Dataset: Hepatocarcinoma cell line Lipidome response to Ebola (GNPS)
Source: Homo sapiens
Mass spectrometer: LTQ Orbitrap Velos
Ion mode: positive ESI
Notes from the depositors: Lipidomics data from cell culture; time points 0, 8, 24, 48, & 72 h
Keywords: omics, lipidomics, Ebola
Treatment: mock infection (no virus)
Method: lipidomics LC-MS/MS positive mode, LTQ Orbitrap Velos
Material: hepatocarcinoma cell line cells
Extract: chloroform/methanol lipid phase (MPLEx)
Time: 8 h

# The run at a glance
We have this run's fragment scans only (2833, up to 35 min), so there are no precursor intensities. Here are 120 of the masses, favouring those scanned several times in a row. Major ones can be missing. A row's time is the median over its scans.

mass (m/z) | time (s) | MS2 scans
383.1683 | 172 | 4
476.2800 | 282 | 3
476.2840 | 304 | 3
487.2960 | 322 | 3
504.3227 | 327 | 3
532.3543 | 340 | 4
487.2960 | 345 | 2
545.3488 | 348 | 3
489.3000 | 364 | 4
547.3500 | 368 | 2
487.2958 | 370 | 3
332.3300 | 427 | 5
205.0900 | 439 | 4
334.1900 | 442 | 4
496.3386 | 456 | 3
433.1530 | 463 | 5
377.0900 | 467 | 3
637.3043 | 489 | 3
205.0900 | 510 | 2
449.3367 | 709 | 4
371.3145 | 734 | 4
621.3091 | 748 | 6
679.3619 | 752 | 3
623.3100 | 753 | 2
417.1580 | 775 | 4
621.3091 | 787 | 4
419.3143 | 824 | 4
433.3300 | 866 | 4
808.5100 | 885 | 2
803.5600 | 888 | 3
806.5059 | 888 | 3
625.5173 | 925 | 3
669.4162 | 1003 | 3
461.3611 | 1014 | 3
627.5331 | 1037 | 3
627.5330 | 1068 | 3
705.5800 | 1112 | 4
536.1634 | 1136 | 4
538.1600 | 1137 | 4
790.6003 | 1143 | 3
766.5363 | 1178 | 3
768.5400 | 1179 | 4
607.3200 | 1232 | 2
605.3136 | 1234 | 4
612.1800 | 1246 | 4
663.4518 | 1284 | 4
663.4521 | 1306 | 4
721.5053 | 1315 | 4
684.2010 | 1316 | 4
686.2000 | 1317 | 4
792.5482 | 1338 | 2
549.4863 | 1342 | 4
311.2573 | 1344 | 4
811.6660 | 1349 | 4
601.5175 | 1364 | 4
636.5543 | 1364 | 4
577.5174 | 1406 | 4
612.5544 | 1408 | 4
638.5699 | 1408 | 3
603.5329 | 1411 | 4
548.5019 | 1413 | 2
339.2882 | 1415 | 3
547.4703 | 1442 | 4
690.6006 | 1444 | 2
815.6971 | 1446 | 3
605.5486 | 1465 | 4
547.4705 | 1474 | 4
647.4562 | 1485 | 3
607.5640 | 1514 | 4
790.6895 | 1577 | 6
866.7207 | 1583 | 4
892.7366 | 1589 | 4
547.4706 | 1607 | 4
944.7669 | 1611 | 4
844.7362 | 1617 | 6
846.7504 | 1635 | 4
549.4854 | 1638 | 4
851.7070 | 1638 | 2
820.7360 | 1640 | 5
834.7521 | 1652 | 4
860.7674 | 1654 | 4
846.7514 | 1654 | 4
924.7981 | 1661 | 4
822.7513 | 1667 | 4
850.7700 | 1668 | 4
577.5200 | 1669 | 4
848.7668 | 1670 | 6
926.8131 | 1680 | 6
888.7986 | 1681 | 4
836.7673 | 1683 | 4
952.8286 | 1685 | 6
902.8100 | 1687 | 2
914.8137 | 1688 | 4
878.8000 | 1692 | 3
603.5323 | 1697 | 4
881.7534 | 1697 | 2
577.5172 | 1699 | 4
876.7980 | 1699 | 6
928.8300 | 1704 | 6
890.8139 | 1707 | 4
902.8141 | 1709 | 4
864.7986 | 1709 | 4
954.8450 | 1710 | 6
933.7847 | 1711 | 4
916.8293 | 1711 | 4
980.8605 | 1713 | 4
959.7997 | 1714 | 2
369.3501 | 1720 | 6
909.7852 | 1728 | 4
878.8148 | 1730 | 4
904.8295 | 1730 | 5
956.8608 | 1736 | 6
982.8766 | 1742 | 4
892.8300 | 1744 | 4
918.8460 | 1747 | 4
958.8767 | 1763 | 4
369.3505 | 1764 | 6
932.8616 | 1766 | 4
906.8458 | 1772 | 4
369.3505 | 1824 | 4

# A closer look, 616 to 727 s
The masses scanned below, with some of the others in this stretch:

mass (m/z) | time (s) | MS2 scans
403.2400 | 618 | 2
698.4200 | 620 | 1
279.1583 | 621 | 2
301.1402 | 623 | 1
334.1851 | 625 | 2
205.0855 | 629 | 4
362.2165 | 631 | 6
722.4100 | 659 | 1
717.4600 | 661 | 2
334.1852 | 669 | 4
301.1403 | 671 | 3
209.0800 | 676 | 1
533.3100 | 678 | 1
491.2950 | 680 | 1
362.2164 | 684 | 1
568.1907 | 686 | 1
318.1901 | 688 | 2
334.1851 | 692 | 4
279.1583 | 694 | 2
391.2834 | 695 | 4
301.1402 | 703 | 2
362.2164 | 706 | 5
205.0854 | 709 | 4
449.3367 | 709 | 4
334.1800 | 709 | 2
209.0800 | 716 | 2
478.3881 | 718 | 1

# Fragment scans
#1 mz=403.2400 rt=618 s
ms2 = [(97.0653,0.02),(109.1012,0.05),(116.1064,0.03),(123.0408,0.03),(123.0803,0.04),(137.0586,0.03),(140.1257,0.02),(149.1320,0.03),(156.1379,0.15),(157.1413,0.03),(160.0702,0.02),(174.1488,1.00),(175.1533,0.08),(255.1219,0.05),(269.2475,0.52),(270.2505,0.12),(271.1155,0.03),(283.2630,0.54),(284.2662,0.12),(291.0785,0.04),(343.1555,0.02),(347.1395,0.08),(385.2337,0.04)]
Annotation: Formula candidates: C23H35N2O2S+ 0.63. If right, neutral C23H34N2O2S, [M+H]+. Under C23H35N2O2S+: fragments: 174.1488 C9H20NO2+, 156.1379 C9H18NO+, 123.0803 C8H11O+, 109.1012 C8H13+.

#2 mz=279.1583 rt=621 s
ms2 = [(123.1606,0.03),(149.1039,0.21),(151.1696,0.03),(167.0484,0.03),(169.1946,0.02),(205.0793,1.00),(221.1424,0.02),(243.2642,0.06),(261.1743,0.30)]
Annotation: The ion is C16H23O4+. A better scan would help confirm this. Some main peaks are unassigned, so the spectrum may be mixed.

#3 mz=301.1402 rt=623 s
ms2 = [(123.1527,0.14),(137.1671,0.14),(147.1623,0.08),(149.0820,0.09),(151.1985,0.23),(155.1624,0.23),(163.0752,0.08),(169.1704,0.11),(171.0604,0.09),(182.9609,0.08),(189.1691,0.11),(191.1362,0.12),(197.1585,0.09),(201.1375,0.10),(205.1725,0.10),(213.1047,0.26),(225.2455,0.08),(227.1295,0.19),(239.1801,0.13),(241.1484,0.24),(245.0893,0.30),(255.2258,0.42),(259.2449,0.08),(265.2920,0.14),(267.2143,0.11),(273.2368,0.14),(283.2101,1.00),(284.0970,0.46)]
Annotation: Tentative composition C16H22NaO4+. A better scan would help confirm this. Some main peaks are unassigned, so the spectrum may be mixed.

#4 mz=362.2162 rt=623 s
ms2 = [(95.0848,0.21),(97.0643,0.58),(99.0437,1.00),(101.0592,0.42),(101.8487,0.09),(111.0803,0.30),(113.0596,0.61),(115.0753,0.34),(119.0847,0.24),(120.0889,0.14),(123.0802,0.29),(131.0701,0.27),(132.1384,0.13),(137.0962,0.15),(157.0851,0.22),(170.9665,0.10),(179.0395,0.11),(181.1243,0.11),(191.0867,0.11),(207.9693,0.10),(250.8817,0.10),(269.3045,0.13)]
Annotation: C17H32NO7+; most likely C17H28O7 as [M+NH4]+. No structure assigned.
Peaks:
- 95.0848: C7H11+
- 97.0643: C6H9O+
- 99.0437: C5H7O2+
- 101.0592: C5H9O2+
- 111.0803: C7H11O+
- 113.0596: C6H9O2+
- 115.0753: C6H11O2+
- 119.0847: C9H11+
- 123.0802: C8H11O+
- 131.0701: C6H11O3+
- 137.0962: C9H13O+
- 157.0851: C8H13O3+

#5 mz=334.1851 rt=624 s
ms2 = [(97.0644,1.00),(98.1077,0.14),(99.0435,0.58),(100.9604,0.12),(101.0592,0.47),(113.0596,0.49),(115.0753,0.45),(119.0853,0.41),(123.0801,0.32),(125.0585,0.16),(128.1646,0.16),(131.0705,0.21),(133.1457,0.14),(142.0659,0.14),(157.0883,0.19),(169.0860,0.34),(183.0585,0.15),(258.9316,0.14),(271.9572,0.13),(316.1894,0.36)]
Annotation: C15H28NO7+; most likely C15H24O7 as [M+NH4]+. No structure assigned. A better scan would help confirm this.
Peaks:
- 97.0644: C6H9O+
- 99.0435: C5H7O2+
- 101.0592: C5H9O2+
- 113.0596: C6H9O2+
- 115.0753: C6H11O2+
- 119.0853: C9H11+
- 123.0801: C8H11O+
- 131.0705: C6H11O3+
- 157.0883: C11H11N+•
- 169.0860: C9H13O3+

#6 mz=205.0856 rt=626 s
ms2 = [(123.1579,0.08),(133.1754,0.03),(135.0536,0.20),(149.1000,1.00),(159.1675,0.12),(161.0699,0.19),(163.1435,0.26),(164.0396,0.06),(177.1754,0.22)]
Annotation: Tentative composition C12H13O3+. A better scan would help confirm this. Some main peaks are unassigned, so the spectrum may be mixed.

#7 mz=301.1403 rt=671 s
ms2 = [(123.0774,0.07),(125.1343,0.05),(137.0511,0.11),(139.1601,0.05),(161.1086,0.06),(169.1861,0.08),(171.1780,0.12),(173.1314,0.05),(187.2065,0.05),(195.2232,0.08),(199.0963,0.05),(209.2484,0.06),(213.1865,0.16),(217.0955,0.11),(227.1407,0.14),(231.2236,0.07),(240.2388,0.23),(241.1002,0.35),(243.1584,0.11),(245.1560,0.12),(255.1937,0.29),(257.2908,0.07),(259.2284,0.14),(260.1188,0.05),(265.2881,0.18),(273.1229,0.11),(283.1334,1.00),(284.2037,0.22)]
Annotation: Tentative composition C16H22NaO4+. A better scan would help confirm this.

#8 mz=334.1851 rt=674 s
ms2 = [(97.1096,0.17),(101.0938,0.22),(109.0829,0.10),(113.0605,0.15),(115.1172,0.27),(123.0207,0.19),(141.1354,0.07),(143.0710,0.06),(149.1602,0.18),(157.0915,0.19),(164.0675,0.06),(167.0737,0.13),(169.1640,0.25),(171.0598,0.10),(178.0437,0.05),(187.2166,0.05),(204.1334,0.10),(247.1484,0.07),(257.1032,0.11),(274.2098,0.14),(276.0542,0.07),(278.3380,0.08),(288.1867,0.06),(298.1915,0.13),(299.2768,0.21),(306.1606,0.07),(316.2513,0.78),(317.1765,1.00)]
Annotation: Tentative composition C15H28NO7+. A better scan would help confirm this. Some main peaks are unassigned, so the spectrum may be mixed.

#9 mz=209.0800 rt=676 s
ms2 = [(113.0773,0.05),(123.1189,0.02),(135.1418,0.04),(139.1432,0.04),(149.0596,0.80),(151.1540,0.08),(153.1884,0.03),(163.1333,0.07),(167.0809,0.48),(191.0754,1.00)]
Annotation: C11H13O4+; most likely C11H12O4 as [M+H]+. No structure assigned. Some main peaks are unassigned, so the spectrum may be mixed.

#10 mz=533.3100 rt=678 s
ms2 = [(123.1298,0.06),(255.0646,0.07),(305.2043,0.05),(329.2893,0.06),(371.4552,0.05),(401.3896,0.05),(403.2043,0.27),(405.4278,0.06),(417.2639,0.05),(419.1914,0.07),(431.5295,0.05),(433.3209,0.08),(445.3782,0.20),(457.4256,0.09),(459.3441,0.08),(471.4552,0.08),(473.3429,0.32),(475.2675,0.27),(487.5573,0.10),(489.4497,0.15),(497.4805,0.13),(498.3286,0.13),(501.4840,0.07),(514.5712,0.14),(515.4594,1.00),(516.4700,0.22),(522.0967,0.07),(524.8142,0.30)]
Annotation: Tentative composition C30H45O8+. A better scan would help confirm this. Some main peaks are unassigned, so the spectrum may be mixed.

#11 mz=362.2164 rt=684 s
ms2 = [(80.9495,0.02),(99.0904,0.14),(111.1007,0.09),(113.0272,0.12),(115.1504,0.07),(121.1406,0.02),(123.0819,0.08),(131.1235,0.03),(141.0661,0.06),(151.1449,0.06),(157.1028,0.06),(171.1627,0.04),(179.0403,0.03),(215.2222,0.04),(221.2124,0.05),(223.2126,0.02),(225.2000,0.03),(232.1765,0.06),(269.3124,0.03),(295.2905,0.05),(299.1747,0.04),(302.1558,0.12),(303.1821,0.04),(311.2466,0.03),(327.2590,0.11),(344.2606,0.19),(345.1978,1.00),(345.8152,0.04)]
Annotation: The ion is C17H32NO7+. A better scan would help confirm this. Some main peaks are unassigned, so the spectrum may be mixed.

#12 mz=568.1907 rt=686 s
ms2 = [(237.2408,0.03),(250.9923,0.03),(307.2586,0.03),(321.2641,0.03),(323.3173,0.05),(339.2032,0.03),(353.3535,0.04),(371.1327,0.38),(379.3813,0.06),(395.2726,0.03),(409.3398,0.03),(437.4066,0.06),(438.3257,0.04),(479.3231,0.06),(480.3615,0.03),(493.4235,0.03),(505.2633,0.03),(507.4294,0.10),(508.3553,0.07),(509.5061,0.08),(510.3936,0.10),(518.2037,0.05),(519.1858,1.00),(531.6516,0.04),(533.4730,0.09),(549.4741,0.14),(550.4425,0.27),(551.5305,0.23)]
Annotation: Reads as siloxane background ion. A better scan would help confirm this.

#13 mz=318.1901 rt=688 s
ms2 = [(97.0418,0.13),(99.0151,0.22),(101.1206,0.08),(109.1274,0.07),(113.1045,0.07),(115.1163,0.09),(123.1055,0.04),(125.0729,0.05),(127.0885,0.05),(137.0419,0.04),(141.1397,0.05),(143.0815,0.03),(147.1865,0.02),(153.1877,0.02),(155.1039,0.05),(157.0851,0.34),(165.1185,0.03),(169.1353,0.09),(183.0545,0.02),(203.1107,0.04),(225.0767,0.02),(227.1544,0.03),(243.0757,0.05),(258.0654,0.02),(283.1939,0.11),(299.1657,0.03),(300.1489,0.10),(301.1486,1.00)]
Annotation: The ion is C15H28NO6+. A better scan would help confirm this. Some main peaks are unassigned, so the spectrum may be mixed.

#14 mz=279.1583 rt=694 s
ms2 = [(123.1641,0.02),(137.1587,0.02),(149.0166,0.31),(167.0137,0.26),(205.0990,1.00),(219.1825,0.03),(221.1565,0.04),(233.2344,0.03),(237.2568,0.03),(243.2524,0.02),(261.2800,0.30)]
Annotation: The ion is C16H23O4+. A better scan would help confirm this. Some main peaks are unassigned, so the spectrum may be mixed.

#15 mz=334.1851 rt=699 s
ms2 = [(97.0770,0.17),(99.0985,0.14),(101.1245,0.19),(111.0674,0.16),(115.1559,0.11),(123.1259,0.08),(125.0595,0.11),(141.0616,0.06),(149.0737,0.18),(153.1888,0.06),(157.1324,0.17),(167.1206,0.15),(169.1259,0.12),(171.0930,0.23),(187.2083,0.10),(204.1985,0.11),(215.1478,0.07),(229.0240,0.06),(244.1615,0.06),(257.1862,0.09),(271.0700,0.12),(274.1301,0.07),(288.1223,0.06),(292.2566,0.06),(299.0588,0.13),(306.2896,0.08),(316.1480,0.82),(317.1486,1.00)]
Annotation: The ion is C15H28NO7+. A better scan would help confirm this. Some main peaks are unassigned, so the spectrum may be mixed.

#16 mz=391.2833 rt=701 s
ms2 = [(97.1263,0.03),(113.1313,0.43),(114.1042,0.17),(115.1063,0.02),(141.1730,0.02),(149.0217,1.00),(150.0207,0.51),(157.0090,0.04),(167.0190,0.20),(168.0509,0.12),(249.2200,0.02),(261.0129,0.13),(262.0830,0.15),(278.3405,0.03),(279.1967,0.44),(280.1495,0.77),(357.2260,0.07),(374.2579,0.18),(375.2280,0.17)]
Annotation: Tentative composition C24H39O4+. Some main peaks are unassigned, so the spectrum may be mixed.

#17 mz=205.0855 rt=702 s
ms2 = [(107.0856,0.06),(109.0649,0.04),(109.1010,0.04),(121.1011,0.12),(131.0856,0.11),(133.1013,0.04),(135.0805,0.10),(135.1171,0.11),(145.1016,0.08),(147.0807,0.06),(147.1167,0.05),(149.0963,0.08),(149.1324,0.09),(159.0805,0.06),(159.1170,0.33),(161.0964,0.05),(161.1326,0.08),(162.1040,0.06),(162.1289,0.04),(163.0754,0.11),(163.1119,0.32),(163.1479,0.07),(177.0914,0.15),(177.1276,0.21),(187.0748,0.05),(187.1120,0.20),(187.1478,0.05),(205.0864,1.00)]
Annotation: Tentative composition C12H13O3+. A better scan would help confirm this.

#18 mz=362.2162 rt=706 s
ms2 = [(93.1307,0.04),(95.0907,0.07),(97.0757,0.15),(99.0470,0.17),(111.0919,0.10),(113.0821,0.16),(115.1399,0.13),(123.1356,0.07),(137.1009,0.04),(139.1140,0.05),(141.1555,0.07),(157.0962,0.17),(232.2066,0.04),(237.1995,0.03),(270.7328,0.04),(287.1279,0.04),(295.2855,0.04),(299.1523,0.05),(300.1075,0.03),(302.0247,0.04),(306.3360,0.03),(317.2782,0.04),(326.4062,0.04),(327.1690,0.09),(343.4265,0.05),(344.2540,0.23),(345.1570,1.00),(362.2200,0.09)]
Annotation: Tentative composition C17H32NO7+. A better scan would help confirm this. Some main peaks are unassigned, so the spectrum may be mixed.

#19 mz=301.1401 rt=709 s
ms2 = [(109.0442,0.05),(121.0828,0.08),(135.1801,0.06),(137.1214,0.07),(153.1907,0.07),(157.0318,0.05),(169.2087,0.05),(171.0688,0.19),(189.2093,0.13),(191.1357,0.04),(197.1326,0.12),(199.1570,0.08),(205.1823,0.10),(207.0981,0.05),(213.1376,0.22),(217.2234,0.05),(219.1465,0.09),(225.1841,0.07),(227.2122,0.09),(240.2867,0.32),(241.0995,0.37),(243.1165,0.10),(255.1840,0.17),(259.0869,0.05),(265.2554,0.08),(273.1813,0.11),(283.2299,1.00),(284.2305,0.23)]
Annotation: The ion is C16H22NaO4+. A better scan would help confirm this. Some main peaks are unassigned, so the spectrum may be mixed.

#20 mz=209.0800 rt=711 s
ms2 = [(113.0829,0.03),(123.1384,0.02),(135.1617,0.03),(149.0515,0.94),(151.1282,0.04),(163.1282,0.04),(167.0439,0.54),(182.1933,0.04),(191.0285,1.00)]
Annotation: The ion is C11H13O4+. A better scan would help confirm this. Some main peaks are unassigned, so the spectrum may be mixed.

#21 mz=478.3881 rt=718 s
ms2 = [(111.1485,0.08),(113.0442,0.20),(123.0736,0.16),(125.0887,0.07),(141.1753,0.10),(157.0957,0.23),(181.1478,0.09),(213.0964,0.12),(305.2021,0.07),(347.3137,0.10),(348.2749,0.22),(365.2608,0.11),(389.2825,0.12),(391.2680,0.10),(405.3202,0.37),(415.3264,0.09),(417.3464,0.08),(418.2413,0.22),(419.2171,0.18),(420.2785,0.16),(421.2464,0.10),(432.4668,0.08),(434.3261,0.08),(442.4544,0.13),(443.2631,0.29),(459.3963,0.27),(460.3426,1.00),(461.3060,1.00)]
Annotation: The ion is C29H52NO4+. A better scan would help confirm this. Some main peaks are unassigned, so the spectrum may be mixed.

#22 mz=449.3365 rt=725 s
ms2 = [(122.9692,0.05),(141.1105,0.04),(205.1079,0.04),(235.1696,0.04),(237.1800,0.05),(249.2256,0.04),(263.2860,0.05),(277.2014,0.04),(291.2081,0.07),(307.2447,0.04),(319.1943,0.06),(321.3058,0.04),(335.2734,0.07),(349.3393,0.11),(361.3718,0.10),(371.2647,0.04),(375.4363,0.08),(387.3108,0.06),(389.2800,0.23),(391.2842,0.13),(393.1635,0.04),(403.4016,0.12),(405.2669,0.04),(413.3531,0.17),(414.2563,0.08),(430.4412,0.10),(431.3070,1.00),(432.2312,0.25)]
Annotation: The ion is C26H45N2O4+. A better scan would help confirm this.

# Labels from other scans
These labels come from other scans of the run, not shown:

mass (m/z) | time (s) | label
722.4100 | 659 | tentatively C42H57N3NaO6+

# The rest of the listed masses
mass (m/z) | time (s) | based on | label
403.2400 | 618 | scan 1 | unknown
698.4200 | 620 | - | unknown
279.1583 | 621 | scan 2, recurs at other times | probably C16H23O4+ (the spectrum may be mixed) (perhaps background, or a peak's tail)
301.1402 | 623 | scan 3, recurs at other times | tentatively C16H22NaO4+ (the spectrum may be mixed) (perhaps background, or a peak's tail)
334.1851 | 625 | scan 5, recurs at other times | probably C15H24O7 [M+NH4]+ (perhaps background, or a peak's tail)
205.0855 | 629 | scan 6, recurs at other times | tentatively C12H13O3+ (the spectrum may be mixed) (perhaps background, or a peak's tail)
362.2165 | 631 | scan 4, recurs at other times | probably C17H28O7 [M+NH4]+ (perhaps background, or a peak's tail)
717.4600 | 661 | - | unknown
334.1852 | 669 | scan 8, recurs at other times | tentatively C15H28NO7+ (the spectrum may be mixed) (perhaps background, or a peak's tail)
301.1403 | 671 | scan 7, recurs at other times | tentatively C16H22NaO4+ (perhaps background, or a peak's tail)
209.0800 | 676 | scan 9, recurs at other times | probably C11H12O4 [M+H]+ (the spectrum may be mixed) (perhaps background, or a peak's tail)
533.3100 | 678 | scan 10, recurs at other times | tentatively C30H45O8+ (the spectrum may be mixed) (perhaps background, or a peak's tail)
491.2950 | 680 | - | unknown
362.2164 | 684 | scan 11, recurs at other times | probably C17H32NO7+ (the spectrum may be mixed) (perhaps background, or a peak's tail)
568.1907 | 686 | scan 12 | probably a siloxane background ion
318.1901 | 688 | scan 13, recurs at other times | probably C15H28NO6+ (the spectrum may be mixed) (perhaps background, or a peak's tail)
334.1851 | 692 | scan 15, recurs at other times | probably C15H28NO7+ (the spectrum may be mixed) (perhaps background, or a peak's tail)
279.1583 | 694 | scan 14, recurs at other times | probably C16H23O4+ (the spectrum may be mixed) (perhaps background, or a peak's tail)
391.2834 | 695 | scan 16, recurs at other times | tentatively C24H39O4+ (the spectrum may be mixed) (perhaps background, or a peak's tail)
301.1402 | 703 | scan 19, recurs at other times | probably C16H22NaO4+ (the spectrum may be mixed) (perhaps background, or a peak's tail)
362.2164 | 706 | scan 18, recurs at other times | tentatively C17H32NO7+ (the spectrum may be mixed) (perhaps background, or a peak's tail)
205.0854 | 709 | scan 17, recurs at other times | tentatively C12H13O3+ (perhaps background, or a peak's tail)
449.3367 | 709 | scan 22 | probably C26H45N2O4+
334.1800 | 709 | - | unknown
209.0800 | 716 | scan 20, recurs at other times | probably C11H13O4+ (the spectrum may be mixed) (perhaps background, or a peak's tail)
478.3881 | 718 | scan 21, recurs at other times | probably C29H52NO4+ (the spectrum may be mixed) (perhaps background, or a peak's tail)